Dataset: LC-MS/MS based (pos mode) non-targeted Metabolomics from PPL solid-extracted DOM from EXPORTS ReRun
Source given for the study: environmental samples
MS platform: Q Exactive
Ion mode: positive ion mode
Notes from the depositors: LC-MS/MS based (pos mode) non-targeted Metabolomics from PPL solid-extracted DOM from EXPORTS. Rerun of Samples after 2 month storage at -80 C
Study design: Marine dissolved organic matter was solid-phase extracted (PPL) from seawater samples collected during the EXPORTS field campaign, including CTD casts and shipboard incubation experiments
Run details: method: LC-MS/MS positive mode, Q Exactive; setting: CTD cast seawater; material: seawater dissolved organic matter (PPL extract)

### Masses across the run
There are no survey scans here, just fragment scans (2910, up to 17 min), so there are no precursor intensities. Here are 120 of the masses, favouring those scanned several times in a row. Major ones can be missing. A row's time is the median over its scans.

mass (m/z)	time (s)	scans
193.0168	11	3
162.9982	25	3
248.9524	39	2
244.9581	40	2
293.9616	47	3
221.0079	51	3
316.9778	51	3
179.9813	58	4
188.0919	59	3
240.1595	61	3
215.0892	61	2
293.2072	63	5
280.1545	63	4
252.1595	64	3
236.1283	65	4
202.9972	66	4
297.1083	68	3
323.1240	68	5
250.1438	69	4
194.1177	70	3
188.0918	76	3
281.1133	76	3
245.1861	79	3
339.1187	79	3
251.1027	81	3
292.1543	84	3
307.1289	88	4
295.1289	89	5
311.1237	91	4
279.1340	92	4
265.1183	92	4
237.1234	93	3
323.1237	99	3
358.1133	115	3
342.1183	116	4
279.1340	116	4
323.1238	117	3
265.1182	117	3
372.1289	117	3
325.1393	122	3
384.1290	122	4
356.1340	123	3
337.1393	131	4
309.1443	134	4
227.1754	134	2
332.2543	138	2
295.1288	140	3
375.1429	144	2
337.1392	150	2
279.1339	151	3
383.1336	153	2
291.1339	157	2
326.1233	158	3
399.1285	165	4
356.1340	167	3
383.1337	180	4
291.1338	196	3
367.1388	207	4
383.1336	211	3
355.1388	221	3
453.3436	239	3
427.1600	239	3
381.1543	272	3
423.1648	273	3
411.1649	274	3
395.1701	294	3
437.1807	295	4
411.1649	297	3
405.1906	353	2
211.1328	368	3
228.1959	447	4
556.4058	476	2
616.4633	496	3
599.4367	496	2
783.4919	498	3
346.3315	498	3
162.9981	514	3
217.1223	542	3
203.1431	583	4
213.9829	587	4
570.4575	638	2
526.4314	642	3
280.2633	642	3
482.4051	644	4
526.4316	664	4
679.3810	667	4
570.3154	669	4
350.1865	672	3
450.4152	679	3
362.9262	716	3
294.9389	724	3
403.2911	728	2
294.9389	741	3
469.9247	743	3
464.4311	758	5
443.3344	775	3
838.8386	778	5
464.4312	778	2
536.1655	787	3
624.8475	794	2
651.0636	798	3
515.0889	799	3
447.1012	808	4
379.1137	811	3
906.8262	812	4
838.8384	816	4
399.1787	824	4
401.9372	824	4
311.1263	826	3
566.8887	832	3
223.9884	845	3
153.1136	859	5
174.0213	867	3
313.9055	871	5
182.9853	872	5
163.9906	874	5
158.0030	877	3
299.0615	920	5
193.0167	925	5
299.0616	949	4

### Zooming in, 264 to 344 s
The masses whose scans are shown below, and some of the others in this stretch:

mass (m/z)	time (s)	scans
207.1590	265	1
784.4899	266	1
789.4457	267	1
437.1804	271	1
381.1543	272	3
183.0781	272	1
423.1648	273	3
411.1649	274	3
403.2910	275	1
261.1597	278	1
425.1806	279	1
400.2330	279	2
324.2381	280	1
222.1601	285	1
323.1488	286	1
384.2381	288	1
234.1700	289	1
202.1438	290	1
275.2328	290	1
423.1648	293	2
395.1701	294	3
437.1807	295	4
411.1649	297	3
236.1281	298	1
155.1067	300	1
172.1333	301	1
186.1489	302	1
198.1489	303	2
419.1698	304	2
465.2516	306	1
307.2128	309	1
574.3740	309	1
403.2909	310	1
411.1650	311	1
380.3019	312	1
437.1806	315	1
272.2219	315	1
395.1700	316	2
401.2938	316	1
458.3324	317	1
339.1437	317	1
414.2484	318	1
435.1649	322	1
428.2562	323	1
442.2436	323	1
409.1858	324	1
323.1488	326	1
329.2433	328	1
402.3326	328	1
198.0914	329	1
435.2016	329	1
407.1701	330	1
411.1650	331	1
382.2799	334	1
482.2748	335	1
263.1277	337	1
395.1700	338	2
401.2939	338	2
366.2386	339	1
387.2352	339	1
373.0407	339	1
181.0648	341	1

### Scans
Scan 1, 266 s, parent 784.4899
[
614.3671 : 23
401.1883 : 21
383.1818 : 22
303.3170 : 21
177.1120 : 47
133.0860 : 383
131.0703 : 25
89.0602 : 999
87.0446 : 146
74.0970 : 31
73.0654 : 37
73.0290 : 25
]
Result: [M+NH4]+ of C34H70O18, probably HO-PEG17-OH, OCCOCCOCCOCCOCCOCCOCCOCCOCCOCCOCCOCCOCCOCCOCCOCCOCCO. Class: Organooxygen compounds.
Assigned peaks:
m/z 177.1120 C8H17O4+ from *CCOCCOCCOCCO
m/z 133.0860 C6H13O3+ from *CCOCCOCCO
m/z 89.0602 C4H9O2+ from *CCOCCO
m/z 87.0446 C4H7O2+
Ranked candidates for C34H70O18 [M+NH4]+:
0.86 HO-PEG17-OH, OCCOCCOCCOCCOCCOCCOCCOCCOCCOCCOCCOCCOCCOCCOCCOCCOCCO
0.14 other

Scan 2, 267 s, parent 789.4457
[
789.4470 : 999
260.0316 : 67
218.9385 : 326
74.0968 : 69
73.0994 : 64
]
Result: Appears at about the same time as scan 1, and together they fit one molecule, C34H70O18, as [M+NH4]+ there and [M+Na]+ here. [M+Na]+ of C34H70O18, probably HO-PEG17-OH, OCCOCCOCCOCCOCCOCCOCCOCCOCCOCCOCCOCCOCCOCCOCCOCCOCCO. Class: Organooxygen compounds. This ion alone may not settle the call.
Assigned peaks:
m/z 789.4470 precursor
m/z 260.0316 C13H8O6+•

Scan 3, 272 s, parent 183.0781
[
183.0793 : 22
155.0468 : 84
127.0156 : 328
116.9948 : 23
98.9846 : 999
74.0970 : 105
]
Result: C6H15O4P, seen as [M+H]+; assigned to Triethyl phosphate, CCOP(=O)(OCC)OCC. Class: Organic phosphoric acids and derivatives.
Assigned peaks:
m/z 183.0793 precursor
m/z 155.0468 C4H12O4P+ loss of C2H4
m/z 127.0156 C2H8O4P+ loss of C4H8
m/z 98.9846 H4O4P+ loss of C6H12
Ranked candidates for C6H15O4P [M+H]+:
0.98 Triethyl phosphate, CCOP(=O)(OCC)OCC
0.02 other

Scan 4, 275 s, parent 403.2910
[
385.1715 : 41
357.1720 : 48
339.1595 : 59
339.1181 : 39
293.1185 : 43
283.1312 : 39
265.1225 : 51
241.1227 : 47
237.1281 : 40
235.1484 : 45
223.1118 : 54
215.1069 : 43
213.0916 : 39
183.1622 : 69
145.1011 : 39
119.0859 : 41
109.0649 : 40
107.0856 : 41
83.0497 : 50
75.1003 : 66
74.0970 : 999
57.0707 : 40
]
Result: Small ions: 83.0497 C5H7O+, 74.0970 C4H12N+. No confident formula. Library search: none.

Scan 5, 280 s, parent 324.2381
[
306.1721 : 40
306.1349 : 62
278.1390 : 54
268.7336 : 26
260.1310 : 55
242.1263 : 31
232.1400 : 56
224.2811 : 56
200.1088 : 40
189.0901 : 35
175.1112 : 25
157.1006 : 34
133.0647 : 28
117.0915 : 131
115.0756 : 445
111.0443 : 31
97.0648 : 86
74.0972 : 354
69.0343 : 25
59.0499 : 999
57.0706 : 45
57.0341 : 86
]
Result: Ion formula C15H34NO6+; adduct and structure open.
Assigned peaks:
m/z 117.0915 C6H13O2+
m/z 115.0756 C6H11O2+
m/z 97.0648 C6H9O+
m/z 59.0499 C3H7O+
m/z 57.0706 C4H9+
m/z 57.0341 C3H5O+

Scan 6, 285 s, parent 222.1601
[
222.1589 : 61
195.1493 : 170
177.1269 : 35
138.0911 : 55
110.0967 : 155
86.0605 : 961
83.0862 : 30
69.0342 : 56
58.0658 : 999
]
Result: Ion formula C12H20N3O+; adduct and structure open.
Assigned peaks:
m/z 222.1589 precursor
m/z 195.1493 C11H19N2O+ loss of HCN
m/z 138.0911 C8H12NO+ loss of C4H8N2
m/z 110.0967 C7H12N+
m/z 86.0605 C4H8NO+
m/z 69.0342 C4H5O+
m/z 58.0658 C3H8N+

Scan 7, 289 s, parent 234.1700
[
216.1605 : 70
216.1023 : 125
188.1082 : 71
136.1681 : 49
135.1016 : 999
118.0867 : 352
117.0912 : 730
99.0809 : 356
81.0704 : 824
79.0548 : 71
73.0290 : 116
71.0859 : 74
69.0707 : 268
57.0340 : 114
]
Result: Ion formula C11H24NO4+; adduct and structure open. Class: Carboxylic acids and derivatives.
Assigned peaks:
m/z 216.1605 C11H22NO3+ loss of H2O
m/z 135.1016 C6H15O3+ loss of C5H9NO
m/z 118.0867 C5H12NO2+
m/z 117.0912 C6H13O2+
m/z 99.0809 C6H11O+
m/z 81.0704 C6H9+
m/z 79.0548 C6H7+
m/z 73.0290 C3H5O2+
m/z 71.0859 C5H11+
m/z 69.0707 C5H9+
m/z 57.0340 C3H5O+

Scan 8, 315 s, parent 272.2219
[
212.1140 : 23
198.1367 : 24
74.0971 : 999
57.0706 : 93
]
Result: Ion C15H30NO3+, likely [M+H]+ of C15H29NO3; structure open.
Assigned peaks:
m/z 74.0971 C4H12N+
m/z 57.0706 C4H9+

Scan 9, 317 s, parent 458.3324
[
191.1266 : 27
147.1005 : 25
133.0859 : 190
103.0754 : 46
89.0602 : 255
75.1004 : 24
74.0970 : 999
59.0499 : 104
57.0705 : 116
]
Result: Ion formula probably C21H48NO9+.
Assigned peaks:
m/z 133.0859 C6H13O3+
m/z 103.0754 C5H11O2+
m/z 89.0602 C4H9O2+
m/z 59.0499 C3H7O+
m/z 57.0705 C4H9+

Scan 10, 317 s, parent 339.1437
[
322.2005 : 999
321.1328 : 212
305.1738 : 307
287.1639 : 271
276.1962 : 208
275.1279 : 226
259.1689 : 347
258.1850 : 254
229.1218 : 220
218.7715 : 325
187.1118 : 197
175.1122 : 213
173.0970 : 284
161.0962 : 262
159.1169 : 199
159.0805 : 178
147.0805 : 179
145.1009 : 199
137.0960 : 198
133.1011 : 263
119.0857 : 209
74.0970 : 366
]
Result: Ion C17H23O7+, likely [M+H]+ of C17H22O7; structure open.
Assigned peaks:
m/z 275.1279 C16H19O4+ loss of CH2O2 + H2O
m/z 187.1118 C13H15O+
m/z 175.1122 C12H15O+
m/z 173.0970 C12H13O+
m/z 161.0962 C11H13O+
m/z 159.1169 C12H15+
m/z 159.0805 C11H11O+
m/z 147.0805 C10H11O+
m/z 145.1009 C11H13+
m/z 137.0960 C9H13O+
m/z 133.1011 C10H13+
m/z 119.0857 C9H11+

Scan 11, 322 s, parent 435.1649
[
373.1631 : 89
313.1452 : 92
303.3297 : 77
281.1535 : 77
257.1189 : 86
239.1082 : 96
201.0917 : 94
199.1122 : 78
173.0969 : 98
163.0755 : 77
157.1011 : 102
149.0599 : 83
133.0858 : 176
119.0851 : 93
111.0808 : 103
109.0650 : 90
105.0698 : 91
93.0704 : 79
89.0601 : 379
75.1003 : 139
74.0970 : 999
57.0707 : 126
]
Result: Ion formula probably C22H27O9+. Much of the strong signal is not assigned to this ion.

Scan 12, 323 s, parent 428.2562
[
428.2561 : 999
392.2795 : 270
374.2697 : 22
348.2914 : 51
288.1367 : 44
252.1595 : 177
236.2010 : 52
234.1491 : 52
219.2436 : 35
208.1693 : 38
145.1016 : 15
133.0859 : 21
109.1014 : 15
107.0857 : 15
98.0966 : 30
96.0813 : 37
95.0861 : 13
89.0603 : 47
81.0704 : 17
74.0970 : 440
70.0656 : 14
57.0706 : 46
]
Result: Precursor loses HCl to 392.2795, HPO3 to 348.2914. Small ions: 98.0966 C6H12N+, 96.0813 C6H10N+, 89.0603 C4H9O2+, 74.0970 C4H12N+. No confident formula. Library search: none.

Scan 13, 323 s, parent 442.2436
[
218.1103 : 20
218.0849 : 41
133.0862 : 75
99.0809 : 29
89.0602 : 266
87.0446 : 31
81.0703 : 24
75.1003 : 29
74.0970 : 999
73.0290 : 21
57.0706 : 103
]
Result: Ion formula probably C22H36NO8+.
Assigned peaks:
m/z 133.0862 C6H13O3+
m/z 89.0602 C4H9O2+
m/z 57.0706 C4H9+

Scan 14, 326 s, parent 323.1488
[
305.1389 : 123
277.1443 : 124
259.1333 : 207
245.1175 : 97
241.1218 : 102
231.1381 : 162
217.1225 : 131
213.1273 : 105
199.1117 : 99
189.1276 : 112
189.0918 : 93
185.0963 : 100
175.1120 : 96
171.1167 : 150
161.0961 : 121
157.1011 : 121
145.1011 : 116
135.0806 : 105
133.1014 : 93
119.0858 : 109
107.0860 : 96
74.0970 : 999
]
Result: Ion C17H23O6+, likely [M+H]+ of C17H22O6; structure open.
Assigned peaks:
m/z 305.1389 C17H21O5+ loss of H2O
m/z 277.1443 C16H21O4+ loss of CH2O2
m/z 259.1333 C16H19O3+ loss of CH2O2 + H2O
m/z 245.1175 C15H17O3+ loss of C2H6O3
m/z 231.1381 C15H19O2+ loss of C2H4O4
m/z 217.1225 C14H17O2+
m/z 213.1273 C15H17O+
m/z 199.1117 C14H15O+
m/z 189.1276 C13H17O+
m/z 189.0918 C12H13O2+
m/z 185.0963 C13H13O+
m/z 175.1120 C12H15O+
m/z 171.1167 C13H15+
m/z 161.0961 C11H13O+
m/z 157.1011 C12H13+
m/z 145.1011 C11H13+
m/z 135.0806 C9H11O+
m/z 133.1014 C10H13+
m/z 119.0858 C9H11+
m/z 107.0860 C8H11+

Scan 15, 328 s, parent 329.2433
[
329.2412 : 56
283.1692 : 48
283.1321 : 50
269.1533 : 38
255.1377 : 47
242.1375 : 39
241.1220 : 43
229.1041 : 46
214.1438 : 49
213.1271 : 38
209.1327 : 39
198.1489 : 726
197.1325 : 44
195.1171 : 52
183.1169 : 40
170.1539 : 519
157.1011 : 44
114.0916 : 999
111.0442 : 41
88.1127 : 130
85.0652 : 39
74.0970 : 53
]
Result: Ion C17H33N2O4+, likely [M+H]+ of C17H32N2O4; structure open.
Assigned peaks:
m/z 329.2412 precursor
m/z 214.1438 C11H20NO3+
m/z 198.1489 C11H20NO2+
m/z 197.1325 C15H17+
m/z 170.1539 C10H20NO+
m/z 157.1011 C12H13+
m/z 114.0916 C6H12NO+
m/z 111.0442 C6H7O2+
m/z 88.1127 C5H14N+
m/z 74.0970 C4H12N+

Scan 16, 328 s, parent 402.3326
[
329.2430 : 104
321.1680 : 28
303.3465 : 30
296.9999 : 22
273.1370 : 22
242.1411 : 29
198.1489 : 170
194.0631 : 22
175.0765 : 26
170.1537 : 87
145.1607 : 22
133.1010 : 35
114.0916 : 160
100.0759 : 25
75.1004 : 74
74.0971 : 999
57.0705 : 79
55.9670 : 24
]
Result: Small ions: 114.0916 C6H12NO+, 74.0971 C4H12N+. Tentative formulas, best first: C21H44N3O4+ 0.17. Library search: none.

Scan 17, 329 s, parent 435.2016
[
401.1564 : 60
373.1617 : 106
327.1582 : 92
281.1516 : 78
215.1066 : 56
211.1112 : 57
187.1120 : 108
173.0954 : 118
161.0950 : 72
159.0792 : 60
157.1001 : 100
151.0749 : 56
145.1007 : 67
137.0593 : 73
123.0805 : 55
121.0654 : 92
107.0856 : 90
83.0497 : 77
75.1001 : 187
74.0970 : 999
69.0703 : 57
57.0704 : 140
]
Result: Ion formula probably C23H31O8+. This scan alone may not settle the call. Much of the strong signal is not assigned to this ion.

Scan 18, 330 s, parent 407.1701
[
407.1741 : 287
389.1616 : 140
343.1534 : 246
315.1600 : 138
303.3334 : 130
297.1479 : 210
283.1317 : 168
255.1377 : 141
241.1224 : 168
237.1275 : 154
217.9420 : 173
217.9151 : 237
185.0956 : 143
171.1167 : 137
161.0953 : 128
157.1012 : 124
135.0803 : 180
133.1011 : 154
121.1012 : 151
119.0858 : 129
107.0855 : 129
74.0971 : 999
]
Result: Ion C21H27O8+, likely [M+H]+ of C21H26O8; structure open.
Assigned peaks:
m/z 407.1741 precursor
m/z 389.1616 C21H25O7+ loss of H2O
m/z 315.1600 C19H23O4+ loss of C2H4O4
m/z 255.1377 C17H19O2+
m/z 241.1224 C16H17O2+
m/z 237.1275 C17H17O+
m/z 185.0956 C13H13O+
m/z 171.1167 C13H15+
m/z 157.1012 C12H13+
m/z 135.0803 C9H11O+
m/z 133.1011 C10H13+
m/z 121.1012 C9H13+
m/z 119.0858 C9H11+
m/z 107.0855 C8H11+

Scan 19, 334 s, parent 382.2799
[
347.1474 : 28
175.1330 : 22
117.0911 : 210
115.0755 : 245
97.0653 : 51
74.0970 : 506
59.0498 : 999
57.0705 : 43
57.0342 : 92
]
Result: Ion formula C18H40NO7+; adduct and structure open. Class: Organooxygen compounds.
Assigned peaks:
m/z 117.0911 C6H13O2+
m/z 115.0755 C6H11O2+
m/z 97.0653 C6H9O+
m/z 59.0498 C3H7O+
m/z 57.0705 C4H9+
m/z 57.0342 C3H5O+

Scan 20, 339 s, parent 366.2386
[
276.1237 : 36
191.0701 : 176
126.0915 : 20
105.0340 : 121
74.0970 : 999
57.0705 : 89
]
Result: Ion formula probably C19H32N3O4+. This ion alone may not settle the call.
Assigned peaks:
m/z 191.0701 C11H11O3+
m/z 105.0340 C7H5O+
m/z 74.0970 C4H12N+
m/z 57.0705 C4H9+

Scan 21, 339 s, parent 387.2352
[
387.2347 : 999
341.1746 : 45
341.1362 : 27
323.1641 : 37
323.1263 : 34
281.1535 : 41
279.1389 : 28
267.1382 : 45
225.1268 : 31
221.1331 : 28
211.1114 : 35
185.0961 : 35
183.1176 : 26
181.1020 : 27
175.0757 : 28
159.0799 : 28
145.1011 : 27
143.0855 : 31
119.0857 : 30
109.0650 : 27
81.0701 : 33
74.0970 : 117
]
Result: Ion C18H36NaO7+, likely [M+Na]+ of C18H36O7; structure open. Class: Organooxygen compounds. This ion alone may not settle the call.
Assigned peaks:
m/z 387.2347 precursor
m/z 185.0961 C13H13O+
m/z 183.1176 C14H15+
m/z 181.1020 C14H13+
m/z 175.0757 C11H11O2+
m/z 159.0799 C11H11O+
m/z 145.1011 C11H13+
m/z 143.0855 C11H11+
m/z 119.0857 C9H11+
m/z 109.0650 C7H9O+
m/z 81.0701 C6H9+

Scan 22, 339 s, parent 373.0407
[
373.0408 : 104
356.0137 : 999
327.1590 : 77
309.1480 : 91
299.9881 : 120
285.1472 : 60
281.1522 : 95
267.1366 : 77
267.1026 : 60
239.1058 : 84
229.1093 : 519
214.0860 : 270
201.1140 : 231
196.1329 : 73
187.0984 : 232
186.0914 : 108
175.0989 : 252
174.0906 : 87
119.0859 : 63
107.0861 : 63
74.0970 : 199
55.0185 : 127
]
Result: Small ions: 119.0859 C9H11+, 107.0861 C8H11+, 74.0970 C4H12N+. No confident formula. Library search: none.

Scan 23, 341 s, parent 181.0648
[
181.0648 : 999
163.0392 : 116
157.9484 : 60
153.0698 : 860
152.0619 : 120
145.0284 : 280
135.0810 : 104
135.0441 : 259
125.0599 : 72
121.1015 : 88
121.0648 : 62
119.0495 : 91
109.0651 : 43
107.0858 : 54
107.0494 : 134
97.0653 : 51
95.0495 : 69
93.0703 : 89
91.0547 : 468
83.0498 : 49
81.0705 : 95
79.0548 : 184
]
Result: Ion formula C13H9O+; adduct and structure open.

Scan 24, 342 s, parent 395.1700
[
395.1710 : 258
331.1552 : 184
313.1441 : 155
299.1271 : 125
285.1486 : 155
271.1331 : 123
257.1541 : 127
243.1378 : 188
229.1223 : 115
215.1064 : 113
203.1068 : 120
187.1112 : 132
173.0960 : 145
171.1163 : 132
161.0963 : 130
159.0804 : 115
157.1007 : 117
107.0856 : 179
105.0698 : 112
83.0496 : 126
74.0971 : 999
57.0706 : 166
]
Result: Ion C20H27O8+, likely [M+H]+ of C20H26O8; structure open.
Assigned peaks:
m/z 395.1710 precursor
m/z 331.1552 C19H23O5+ loss of CH2O2 + H2O
m/z 313.1441 C19H21O4+
m/z 285.1486 C18H21O3+
m/z 271.1331 C17H19O3+
m/z 257.1541 C17H21O2+
m/z 243.1378 C16H19O2+
m/z 229.1223 C15H17O2+
m/z 215.1064 C14H15O2+
m/z 203.1068 C13H15O2+
m/z 173.0960 C12H13O+
m/z 171.1163 C13H15+
m/z 161.0963 C11H13O+
m/z 159.0804 C11H11O+
m/z 157.1007 C12H13+
m/z 107.0856 C8H11+
m/z 105.0698 C8H9+
m/z 83.0496 C5H7O+
m/z 57.0706 C4H9+
Ranked candidates for C20H26O8 [M+H]+:
0.10 Glaucarubolone, CC1=CC(=O)C(O)C2(C)C1CC1OC(=O)C(O)C3C(C)C(O)C4(O)OCC13C42
0.04 CC1COC2C1C13OC4OC(=O)CC45C(C(C)(C)C)C(O)C(OC1=O)C35C2O
0.03 CC1COC2C(O)C34C5CC(C(C)(C)C)C36CC(=O)OC6OC4(C(=O)O5)C12O
0.83 other

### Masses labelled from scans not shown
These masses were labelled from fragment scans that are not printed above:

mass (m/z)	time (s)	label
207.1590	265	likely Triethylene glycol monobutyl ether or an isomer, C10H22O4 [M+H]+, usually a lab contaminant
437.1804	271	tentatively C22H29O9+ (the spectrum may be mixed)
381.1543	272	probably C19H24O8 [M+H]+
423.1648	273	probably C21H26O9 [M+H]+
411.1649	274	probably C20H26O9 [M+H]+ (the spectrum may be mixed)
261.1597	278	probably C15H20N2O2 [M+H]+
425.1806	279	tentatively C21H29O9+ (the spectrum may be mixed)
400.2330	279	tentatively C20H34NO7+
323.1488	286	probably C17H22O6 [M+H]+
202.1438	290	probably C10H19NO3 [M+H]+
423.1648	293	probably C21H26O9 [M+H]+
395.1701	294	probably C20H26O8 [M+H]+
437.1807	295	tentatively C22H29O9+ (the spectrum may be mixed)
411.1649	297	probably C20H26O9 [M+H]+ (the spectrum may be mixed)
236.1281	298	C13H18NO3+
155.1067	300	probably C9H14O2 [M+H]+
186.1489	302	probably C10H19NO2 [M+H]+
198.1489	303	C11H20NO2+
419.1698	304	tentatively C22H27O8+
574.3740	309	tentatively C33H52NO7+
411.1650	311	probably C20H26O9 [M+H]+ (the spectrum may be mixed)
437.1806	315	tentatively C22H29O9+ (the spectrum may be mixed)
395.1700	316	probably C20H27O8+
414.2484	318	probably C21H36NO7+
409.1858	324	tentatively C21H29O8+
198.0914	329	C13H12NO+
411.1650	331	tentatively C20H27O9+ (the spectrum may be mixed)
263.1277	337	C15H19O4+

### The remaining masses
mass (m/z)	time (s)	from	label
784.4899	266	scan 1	likely HO-PEG17-OH, C34H70O18 [M+NH4]+, usually a lab contaminant
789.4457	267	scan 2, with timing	probably [M+Na]+ of the molecule that gives 784.4899 (likely HO-PEG17-OH), usually a lab contaminant
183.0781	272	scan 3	Triethyl phosphate, C6H15O4P [M+H]+, usually a lab contaminant
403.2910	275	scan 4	unassigned
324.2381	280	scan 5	C15H34NO6+
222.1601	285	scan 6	C12H20N3O+
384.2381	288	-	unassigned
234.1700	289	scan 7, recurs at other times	C11H24NO4+ (perhaps background, or a peak's tail)
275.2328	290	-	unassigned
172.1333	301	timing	probably [M+NH4]+ of the molecule that gives 155.1067 (C9H14O2)
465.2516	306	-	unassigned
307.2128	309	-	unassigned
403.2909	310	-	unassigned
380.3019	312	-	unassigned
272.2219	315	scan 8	probably C15H29NO3 [M+H]+
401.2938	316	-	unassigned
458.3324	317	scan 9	tentatively C21H48NO9+
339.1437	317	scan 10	probably C17H22O7 [M+H]+
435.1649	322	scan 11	tentatively C22H27O9+ (the spectrum may be mixed)
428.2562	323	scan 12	unassigned
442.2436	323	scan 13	tentatively C22H36NO8+
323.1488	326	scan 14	probably C17H22O6 [M+H]+
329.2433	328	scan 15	probably C17H32N2O4 [M+H]+
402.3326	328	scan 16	unassigned
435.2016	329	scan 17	tentatively C23H31O8+ (the spectrum may be mixed)
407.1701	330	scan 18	probably C21H26O8 [M+H]+
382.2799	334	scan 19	C18H40NO7+
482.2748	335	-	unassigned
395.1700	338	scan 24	probably C20H26O8 [M+H]+
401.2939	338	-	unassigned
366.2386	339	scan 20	tentatively C19H32N3O4+
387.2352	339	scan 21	probably C18H36O7 [M+Na]+
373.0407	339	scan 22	unassigned
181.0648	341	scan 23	probably C13H9O+

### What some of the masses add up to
- At 266 s, 2 masses probably come from one molecule, likely HO-PEG17-OH (C34H70O18), usually a lab contaminant: 784.4899 [M+NH4]+ and 789.4457 [M+Na]+.
- At 300 s, 2 masses probably come from one molecule, C9H14O2: 155.1067 [M+H]+ and 172.1333 [M+NH4]+.